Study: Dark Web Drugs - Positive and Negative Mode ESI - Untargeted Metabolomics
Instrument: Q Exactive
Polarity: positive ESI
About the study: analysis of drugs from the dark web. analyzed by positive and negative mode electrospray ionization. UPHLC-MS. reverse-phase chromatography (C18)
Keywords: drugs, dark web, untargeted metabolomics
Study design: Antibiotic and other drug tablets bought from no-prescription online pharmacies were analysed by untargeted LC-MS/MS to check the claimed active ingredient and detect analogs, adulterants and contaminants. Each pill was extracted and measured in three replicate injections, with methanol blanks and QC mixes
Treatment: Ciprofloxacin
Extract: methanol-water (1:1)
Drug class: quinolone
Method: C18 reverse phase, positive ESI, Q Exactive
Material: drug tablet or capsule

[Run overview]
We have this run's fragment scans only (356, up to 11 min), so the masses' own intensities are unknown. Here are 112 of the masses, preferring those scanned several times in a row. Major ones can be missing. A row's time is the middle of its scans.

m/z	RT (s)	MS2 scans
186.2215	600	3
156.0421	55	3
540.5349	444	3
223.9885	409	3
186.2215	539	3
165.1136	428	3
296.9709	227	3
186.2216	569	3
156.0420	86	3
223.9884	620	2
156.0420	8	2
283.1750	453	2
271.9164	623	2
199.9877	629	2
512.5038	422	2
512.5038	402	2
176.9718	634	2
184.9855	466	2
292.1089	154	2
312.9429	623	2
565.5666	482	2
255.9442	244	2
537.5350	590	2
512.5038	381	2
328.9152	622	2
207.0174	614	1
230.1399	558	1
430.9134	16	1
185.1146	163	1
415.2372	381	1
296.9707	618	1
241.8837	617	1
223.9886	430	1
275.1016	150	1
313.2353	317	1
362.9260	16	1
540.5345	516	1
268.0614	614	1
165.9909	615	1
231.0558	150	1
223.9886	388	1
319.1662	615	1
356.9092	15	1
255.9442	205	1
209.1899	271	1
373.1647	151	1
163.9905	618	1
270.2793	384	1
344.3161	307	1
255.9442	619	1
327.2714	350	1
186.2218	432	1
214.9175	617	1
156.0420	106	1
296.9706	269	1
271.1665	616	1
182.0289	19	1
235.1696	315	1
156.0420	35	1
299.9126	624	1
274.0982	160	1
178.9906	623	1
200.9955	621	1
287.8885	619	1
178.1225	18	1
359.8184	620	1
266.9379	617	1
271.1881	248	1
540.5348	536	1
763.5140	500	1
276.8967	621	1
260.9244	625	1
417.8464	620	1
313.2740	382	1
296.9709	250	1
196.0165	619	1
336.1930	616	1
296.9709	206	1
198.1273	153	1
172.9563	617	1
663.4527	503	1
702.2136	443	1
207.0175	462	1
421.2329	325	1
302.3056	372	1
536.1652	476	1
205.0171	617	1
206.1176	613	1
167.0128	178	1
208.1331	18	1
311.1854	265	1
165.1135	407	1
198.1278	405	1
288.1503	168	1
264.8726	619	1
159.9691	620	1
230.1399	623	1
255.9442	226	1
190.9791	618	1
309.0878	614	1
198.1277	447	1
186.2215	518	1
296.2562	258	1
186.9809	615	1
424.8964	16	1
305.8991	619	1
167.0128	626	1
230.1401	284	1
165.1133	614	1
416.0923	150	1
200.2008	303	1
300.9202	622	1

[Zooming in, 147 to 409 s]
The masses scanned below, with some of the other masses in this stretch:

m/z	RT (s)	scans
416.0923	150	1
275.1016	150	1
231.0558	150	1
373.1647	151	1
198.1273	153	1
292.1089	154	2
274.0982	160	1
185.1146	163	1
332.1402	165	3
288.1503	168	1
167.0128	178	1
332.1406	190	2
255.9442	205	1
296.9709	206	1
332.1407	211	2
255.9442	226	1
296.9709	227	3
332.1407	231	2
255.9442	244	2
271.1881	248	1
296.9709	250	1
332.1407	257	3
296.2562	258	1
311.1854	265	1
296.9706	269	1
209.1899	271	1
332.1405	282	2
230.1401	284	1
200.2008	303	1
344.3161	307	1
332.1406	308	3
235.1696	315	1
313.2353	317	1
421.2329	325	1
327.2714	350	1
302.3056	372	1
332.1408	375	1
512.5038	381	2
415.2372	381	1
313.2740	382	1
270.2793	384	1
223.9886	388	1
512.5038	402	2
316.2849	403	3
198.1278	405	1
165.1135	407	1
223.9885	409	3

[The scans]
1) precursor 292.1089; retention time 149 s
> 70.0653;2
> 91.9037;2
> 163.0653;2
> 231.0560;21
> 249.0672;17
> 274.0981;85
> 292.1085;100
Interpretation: Likely formula C14H14FN3O3 ([M+H]+, ion C14H15FN3O3+). (p = 0.97).
Structure candidates for C14H14FN3O3 [M+H]+, most likely first: 26% O=C(O)c1c[nH]c2cc(N3CCNCC3)c(F)cc2c1=O | 74% none of these
Assigned peaks: 231.0560 C12H8FN2O2+ (C2H7NO lost) | 249.0672 C12H10FN2O3+ (C2H5N lost) | 274.0981 C14H13FN3O2+ (H2O lost) | 292.1085 C14H15FN3O3+ precursor

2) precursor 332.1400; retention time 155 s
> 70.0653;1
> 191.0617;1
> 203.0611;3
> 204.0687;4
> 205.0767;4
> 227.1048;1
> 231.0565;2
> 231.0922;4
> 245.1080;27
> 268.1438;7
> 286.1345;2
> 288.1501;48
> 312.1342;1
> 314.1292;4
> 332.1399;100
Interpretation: Ion formula C17H19FN3O3+; adduct and structure open. (p = 1.00).
Assigned peaks: 231.0565 C12H8FN2O2+ (C5H11NO lost) | 268.1438 C16H18N3O+ (CHFO2 lost) | 288.1501 C16H19FN3O+ (CO2 lost) | 314.1292 C17H17FN3O2+ (H2O lost) | 332.1399 C17H19FN3O3+ precursor

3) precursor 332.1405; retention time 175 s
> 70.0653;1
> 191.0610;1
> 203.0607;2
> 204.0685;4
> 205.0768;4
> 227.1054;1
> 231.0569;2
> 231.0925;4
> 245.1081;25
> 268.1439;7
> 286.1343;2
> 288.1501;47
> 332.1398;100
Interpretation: Likely formula C17H18FN3O3 ([M+H]+, ion C17H19FN3O3+). (p = 1.00).
Assigned peaks: 231.0569 C12H8FN2O2+ (C5H11NO lost) | 268.1439 C16H18N3O+ (CHFO2 lost) | 288.1501 C16H19FN3O+ (CO2 lost) | 332.1398 C17H19FN3O3+ precursor

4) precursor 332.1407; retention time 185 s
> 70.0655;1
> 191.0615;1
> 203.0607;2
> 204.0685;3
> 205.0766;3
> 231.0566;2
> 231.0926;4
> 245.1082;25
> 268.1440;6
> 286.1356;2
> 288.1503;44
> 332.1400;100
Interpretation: Likely formula C17H18FN3O3 ([M+H]+, ion C17H19FN3O3+). (p = 1.00).
Assigned peaks: 231.0566 C12H8FN2O2+ (C5H11NO lost) | 231.0926 C13H12FN2O+ (C4H7NO2 lost) | 268.1440 C16H18N3O+ (CHFO2 lost) | 288.1503 C16H19FN3O+ (CO2 lost) | 332.1400 C17H19FN3O3+ precursor

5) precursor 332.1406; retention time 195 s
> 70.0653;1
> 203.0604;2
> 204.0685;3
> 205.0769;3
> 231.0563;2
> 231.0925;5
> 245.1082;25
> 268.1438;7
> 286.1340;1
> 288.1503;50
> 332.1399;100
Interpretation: Likely formula C17H18FN3O3 ([M+H]+, ion C17H19FN3O3+). (p = 1.00). Class: Quinolines and derivatives.
Assigned peaks: 205.0769 C11H10FN2O+ (C6H9NO2 lost) | 231.0925 C13H12FN2O+ (C4H7NO2 lost) | 268.1438 C16H18N3O+ (CHFO2 lost) | 288.1503 C16H19FN3O+ (CO2 lost) | 332.1399 C17H19FN3O3+ precursor

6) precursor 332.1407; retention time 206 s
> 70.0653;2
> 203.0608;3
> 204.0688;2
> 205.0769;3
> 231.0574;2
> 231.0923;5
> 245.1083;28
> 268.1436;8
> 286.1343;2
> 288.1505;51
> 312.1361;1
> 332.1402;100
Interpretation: Likely formula C17H18FN3O3 ([M+H]+, ion C17H19FN3O3+). (p = 1.00). Class: Quinolines and derivatives.
Assigned peaks: 205.0769 C11H10FN2O+ (C6H9NO2 lost) | 245.1083 C14H14FN2O+ (C3H5NO2 lost) | 268.1436 C16H18N3O+ (CHFO2 lost) | 286.1343 C16H17FN3O+ (CH2O2 lost) | 288.1505 C16H19FN3O+ (CO2 lost) | 332.1402 C17H19FN3O3+ precursor

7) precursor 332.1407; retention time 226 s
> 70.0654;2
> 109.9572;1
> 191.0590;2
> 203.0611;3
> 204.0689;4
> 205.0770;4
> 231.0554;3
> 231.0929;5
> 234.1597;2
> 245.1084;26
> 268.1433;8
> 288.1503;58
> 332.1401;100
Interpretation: Likely formula C17H18FN3O3 ([M+H]+, ion C17H19FN3O3+). (p = 1.00). Class: Quinolines and derivatives.
Assigned peaks: 205.0770 C11H10FN2O+ (C6H9NO2 lost) | 231.0554 C12H8FN2O2+ (C5H11NO lost) | 231.0929 C13H12FN2O+ (C4H7NO2 lost) | 245.1084 C14H14FN2O+ (C3H5NO2 lost) | 268.1433 C16H18N3O+ (CHFO2 lost) | 288.1503 C16H19FN3O+ (CO2 lost) | 332.1401 C17H19FN3O3+ precursor

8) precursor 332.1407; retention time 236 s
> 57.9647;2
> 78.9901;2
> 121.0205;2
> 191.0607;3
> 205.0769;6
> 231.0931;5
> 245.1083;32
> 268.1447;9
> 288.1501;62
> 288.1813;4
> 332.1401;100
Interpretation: Likely formula C17H18FN3O3 ([M+H]+, ion C17H19FN3O3+). (p = 0.98). Class: Quinolines and derivatives.
Assigned peaks: 191.0607 C10H8FN2O+ (C7H11NO2 lost) | 205.0769 C11H10FN2O+ (C6H9NO2 lost) | 231.0931 C13H12FN2O+ (C4H7NO2 lost) | 245.1083 C14H14FN2O+ (C3H5NO2 lost) | 288.1501 C16H19FN3O+ (CO2 lost) | 332.1401 C17H19FN3O3+ precursor

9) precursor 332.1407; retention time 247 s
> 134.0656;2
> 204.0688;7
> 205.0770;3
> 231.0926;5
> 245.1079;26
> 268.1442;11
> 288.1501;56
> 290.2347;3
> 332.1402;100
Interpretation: Likely formula C17H18FN3O3 ([M+H]+, ion C17H19FN3O3+). (p = 0.99).
Assigned peaks: 205.0770 C11H10FN2O+ (C6H9NO2 lost) | 231.0926 C13H12FN2O+ (C4H7NO2 lost) | 288.1501 C16H19FN3O+ (CO2 lost) | 332.1402 C17H19FN3O3+ precursor

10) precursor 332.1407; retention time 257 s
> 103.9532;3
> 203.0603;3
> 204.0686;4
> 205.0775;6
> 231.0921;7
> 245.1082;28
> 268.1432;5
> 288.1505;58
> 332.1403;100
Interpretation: Likely formula C17H18FN3O3 ([M+H]+, ion C17H19FN3O3+). (p = 1.00).
Assigned peaks: 205.0775 C11H10FN2O+ (C6H9NO2 lost) | 268.1432 C16H18N3O+ (CHFO2 lost) | 288.1505 C16H19FN3O+ (CO2 lost) | 332.1403 C17H19FN3O3+ precursor

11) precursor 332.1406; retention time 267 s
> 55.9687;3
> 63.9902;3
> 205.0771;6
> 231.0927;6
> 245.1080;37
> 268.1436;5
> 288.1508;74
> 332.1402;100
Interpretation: Likely formula C17H18FN3O3 ([M+H]+, ion C17H19FN3O3+). (p = 0.98).
Assigned peaks: 205.0771 C11H10FN2O+ (C6H9NO2 lost) | 231.0927 C13H12FN2O+ (C4H7NO2 lost) | 268.1436 C16H18N3O+ (CHFO2 lost) | 288.1508 C16H19FN3O+ (CO2 lost) | 332.1402 C17H19FN3O3+ precursor

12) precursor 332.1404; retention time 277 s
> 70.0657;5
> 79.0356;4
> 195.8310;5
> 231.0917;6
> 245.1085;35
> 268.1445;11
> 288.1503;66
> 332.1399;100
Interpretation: Likely formula C17H18FN3O3 ([M+H]+, ion C17H19FN3O3+). (p = 0.98).
Assigned peaks: 70.0657 C4H8N+ | 245.1085 C14H14FN2O+ (C3H5NO2 lost) | 288.1503 C16H19FN3O+ (CO2 lost) | 332.1399 C17H19FN3O3+ precursor

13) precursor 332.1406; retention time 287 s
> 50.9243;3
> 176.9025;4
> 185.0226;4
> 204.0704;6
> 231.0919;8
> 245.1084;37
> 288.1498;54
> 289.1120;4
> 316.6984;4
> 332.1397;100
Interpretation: Likely formula C17H18FN3O3 ([M+H]+, ion C17H19FN3O3+). (p = 0.96).
Assigned peaks: 245.1084 C14H14FN2O+ (C3H5NO2 lost) | 288.1498 C16H19FN3O+ (CO2 lost) | 332.1397 C17H19FN3O3+ precursor

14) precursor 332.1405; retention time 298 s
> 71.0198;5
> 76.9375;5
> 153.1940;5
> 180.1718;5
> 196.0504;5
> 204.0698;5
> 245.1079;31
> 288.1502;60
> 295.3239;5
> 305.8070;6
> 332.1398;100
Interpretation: Likely formula C17H18FN3O3 ([M+H]+, ion C17H19FN3O3+). (p = 0.99).
Assigned peaks: 196.0504 C11H6N3O+ (C6H13FO2 lost) | 288.1502 C16H19FN3O+ (CO2 lost) | 332.1398 C17H19FN3O3+ precursor

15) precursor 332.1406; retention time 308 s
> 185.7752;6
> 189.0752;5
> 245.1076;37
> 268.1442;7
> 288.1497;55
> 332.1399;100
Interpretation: Likely formula C17H18FN3O3 ([M+H]+, ion C17H19FN3O3+). (p = 1.00).
Assigned peaks: 268.1442 C16H18N3O+ (CHFO2 lost) | 288.1497 C16H19FN3O+ (CO2 lost) | 332.1399 C17H19FN3O3+ precursor

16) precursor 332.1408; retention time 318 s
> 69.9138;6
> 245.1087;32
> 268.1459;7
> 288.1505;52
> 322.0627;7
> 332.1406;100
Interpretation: Likely formula C17H18FN3O3 ([M+H]+, ion C17H19FN3O3+). (p = 0.99).
Assigned peaks: 245.1087 C14H14FN2O+ (C3H5NO2 lost) | 288.1505 C16H19FN3O+ (CO2 lost) | 332.1406 C17H19FN3O3+ precursor

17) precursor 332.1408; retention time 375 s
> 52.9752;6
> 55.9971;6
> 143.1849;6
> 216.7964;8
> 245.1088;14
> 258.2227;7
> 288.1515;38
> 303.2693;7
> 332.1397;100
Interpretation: Likely formula C17H18FN3O3 ([M+H]+, ion C17H19FN3O3+). (p = 0.97).
Assigned peaks: 245.1088 C14H14FN2O+ (C3H5NO2 lost) | 288.1515 C16H19FN3O+ (CO2 lost) | 332.1397 C17H19FN3O3+ precursor

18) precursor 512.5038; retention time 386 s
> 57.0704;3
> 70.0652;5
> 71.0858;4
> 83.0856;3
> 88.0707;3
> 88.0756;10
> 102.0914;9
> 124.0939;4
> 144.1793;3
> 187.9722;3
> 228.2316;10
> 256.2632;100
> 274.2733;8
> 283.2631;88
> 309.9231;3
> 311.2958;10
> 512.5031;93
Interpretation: Ion formula C32H66NO3+; adduct and structure open. (p = 0.99).
Assigned peaks: 70.0652 C4H8N+ | 71.0858 C5H11+ | 88.0756 C4H10NO+ | 102.0914 C5H12NO+ | 228.2316 C14H30NO+ | 256.2632 C16H34NO+ | 274.2733 C16H36NO2+ | 283.2631 C18H35O2+ | 512.5031 C32H66NO3+ precursor

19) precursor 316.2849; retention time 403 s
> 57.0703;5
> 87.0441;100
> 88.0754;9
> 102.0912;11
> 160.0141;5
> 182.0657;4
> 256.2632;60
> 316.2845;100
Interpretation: Likely formula C18H37NO3 ([M+H]+, ion C18H38NO3+). (p = 0.81).
Structure candidates for C18H37NO3 [M+H]+, most likely first: 52% 2-[dodecyl(2-hydroxyethyl)amino]ethyl acetate, CCCCCCCCCCCCN(CCO)CCOC(C)=O | 48% none of these
Assigned peaks: 57.0703 C4H9+ | 87.0441 C4H7O2+ | 88.0754 C4H10NO+ | 102.0912 C5H12NO+ | 256.2632 C16H34NO+ (C2H4O2 lost) | 316.2845 C18H38NO3+ precursor

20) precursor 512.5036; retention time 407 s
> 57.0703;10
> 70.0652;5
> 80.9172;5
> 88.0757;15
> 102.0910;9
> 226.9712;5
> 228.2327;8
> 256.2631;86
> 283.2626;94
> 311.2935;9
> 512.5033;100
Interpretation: Ion formula C32H66NO3+; adduct and structure open. (p = 0.99).
Assigned peaks: 57.0703 C4H9+ | 70.0652 C4H8N+ | 88.0757 C4H10NO+ | 102.0910 C5H12NO+ | 228.2327 C14H30NO+ | 256.2631 C16H34NO+ | 283.2626 C18H35O2+ | 311.2935 C20H39O2+ | 512.5033 C32H66NO3+ precursor

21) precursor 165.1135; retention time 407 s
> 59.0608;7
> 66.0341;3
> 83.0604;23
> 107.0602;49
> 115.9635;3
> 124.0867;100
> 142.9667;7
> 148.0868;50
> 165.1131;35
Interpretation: Ion formula C8H13N4+; adduct and structure open. (p = 1.00).
Assigned peaks: 59.0608 C2H7N2+ (C6H6N2 lost) | 83.0604 C4H7N2+ (C4H6N2 lost) | 107.0602 C6H7N2+ (C2H6N2 lost) | 124.0867 C6H10N3+ (C2H3N lost) | 148.0868 C8H10N3+ (NH3 lost) | 165.1131 C8H13N4+ precursor

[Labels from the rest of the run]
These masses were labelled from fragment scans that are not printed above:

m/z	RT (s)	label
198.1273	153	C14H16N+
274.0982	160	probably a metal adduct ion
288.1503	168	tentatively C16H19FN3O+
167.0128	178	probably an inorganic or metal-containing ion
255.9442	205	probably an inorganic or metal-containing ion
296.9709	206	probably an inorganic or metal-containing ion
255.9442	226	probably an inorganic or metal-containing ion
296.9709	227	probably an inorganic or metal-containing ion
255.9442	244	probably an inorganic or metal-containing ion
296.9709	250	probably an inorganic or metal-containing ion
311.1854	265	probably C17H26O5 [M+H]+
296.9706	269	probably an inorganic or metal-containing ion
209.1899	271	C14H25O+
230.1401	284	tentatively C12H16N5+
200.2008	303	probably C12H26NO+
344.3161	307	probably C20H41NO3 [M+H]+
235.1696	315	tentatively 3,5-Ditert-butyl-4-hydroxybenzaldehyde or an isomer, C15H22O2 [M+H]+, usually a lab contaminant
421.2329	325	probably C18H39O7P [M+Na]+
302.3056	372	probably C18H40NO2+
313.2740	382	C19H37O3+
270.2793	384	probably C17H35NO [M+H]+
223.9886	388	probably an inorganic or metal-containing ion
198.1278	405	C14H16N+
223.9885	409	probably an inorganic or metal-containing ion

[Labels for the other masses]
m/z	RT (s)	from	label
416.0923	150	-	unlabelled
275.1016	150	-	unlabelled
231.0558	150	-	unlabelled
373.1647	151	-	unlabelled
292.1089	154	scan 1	probably C14H14FN3O3 [M+H]+
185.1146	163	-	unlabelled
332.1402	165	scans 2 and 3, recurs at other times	probably C17H18FN3O3 [M+H]+ (perhaps background, or a peak's tail)
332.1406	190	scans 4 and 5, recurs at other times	probably C17H18FN3O3 [M+H]+ (perhaps background, or a peak's tail)
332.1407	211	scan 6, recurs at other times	probably C17H18FN3O3 [M+H]+ (perhaps background, or a peak's tail)
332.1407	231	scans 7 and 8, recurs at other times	probably C17H18FN3O3 [M+H]+ (perhaps background, or a peak's tail)
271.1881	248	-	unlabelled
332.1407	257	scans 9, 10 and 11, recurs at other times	probably C17H18FN3O3 [M+H]+ (perhaps background, or a peak's tail)
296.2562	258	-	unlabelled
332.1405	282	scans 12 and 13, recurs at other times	probably C17H18FN3O3 [M+H]+ (perhaps background, or a peak's tail)
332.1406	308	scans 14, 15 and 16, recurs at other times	probably C17H18FN3O3 [M+H]+ (perhaps background, or a peak's tail)
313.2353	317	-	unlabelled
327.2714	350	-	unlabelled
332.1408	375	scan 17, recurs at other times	probably C17H18FN3O3 [M+H]+ (perhaps background, or a peak's tail)
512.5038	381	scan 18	C32H66NO3+
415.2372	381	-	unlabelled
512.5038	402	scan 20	C32H66NO3+
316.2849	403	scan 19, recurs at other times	probably C18H37NO3 [M+H]+ (perhaps background, or a peak's tail)
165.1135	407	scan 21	C8H13N4+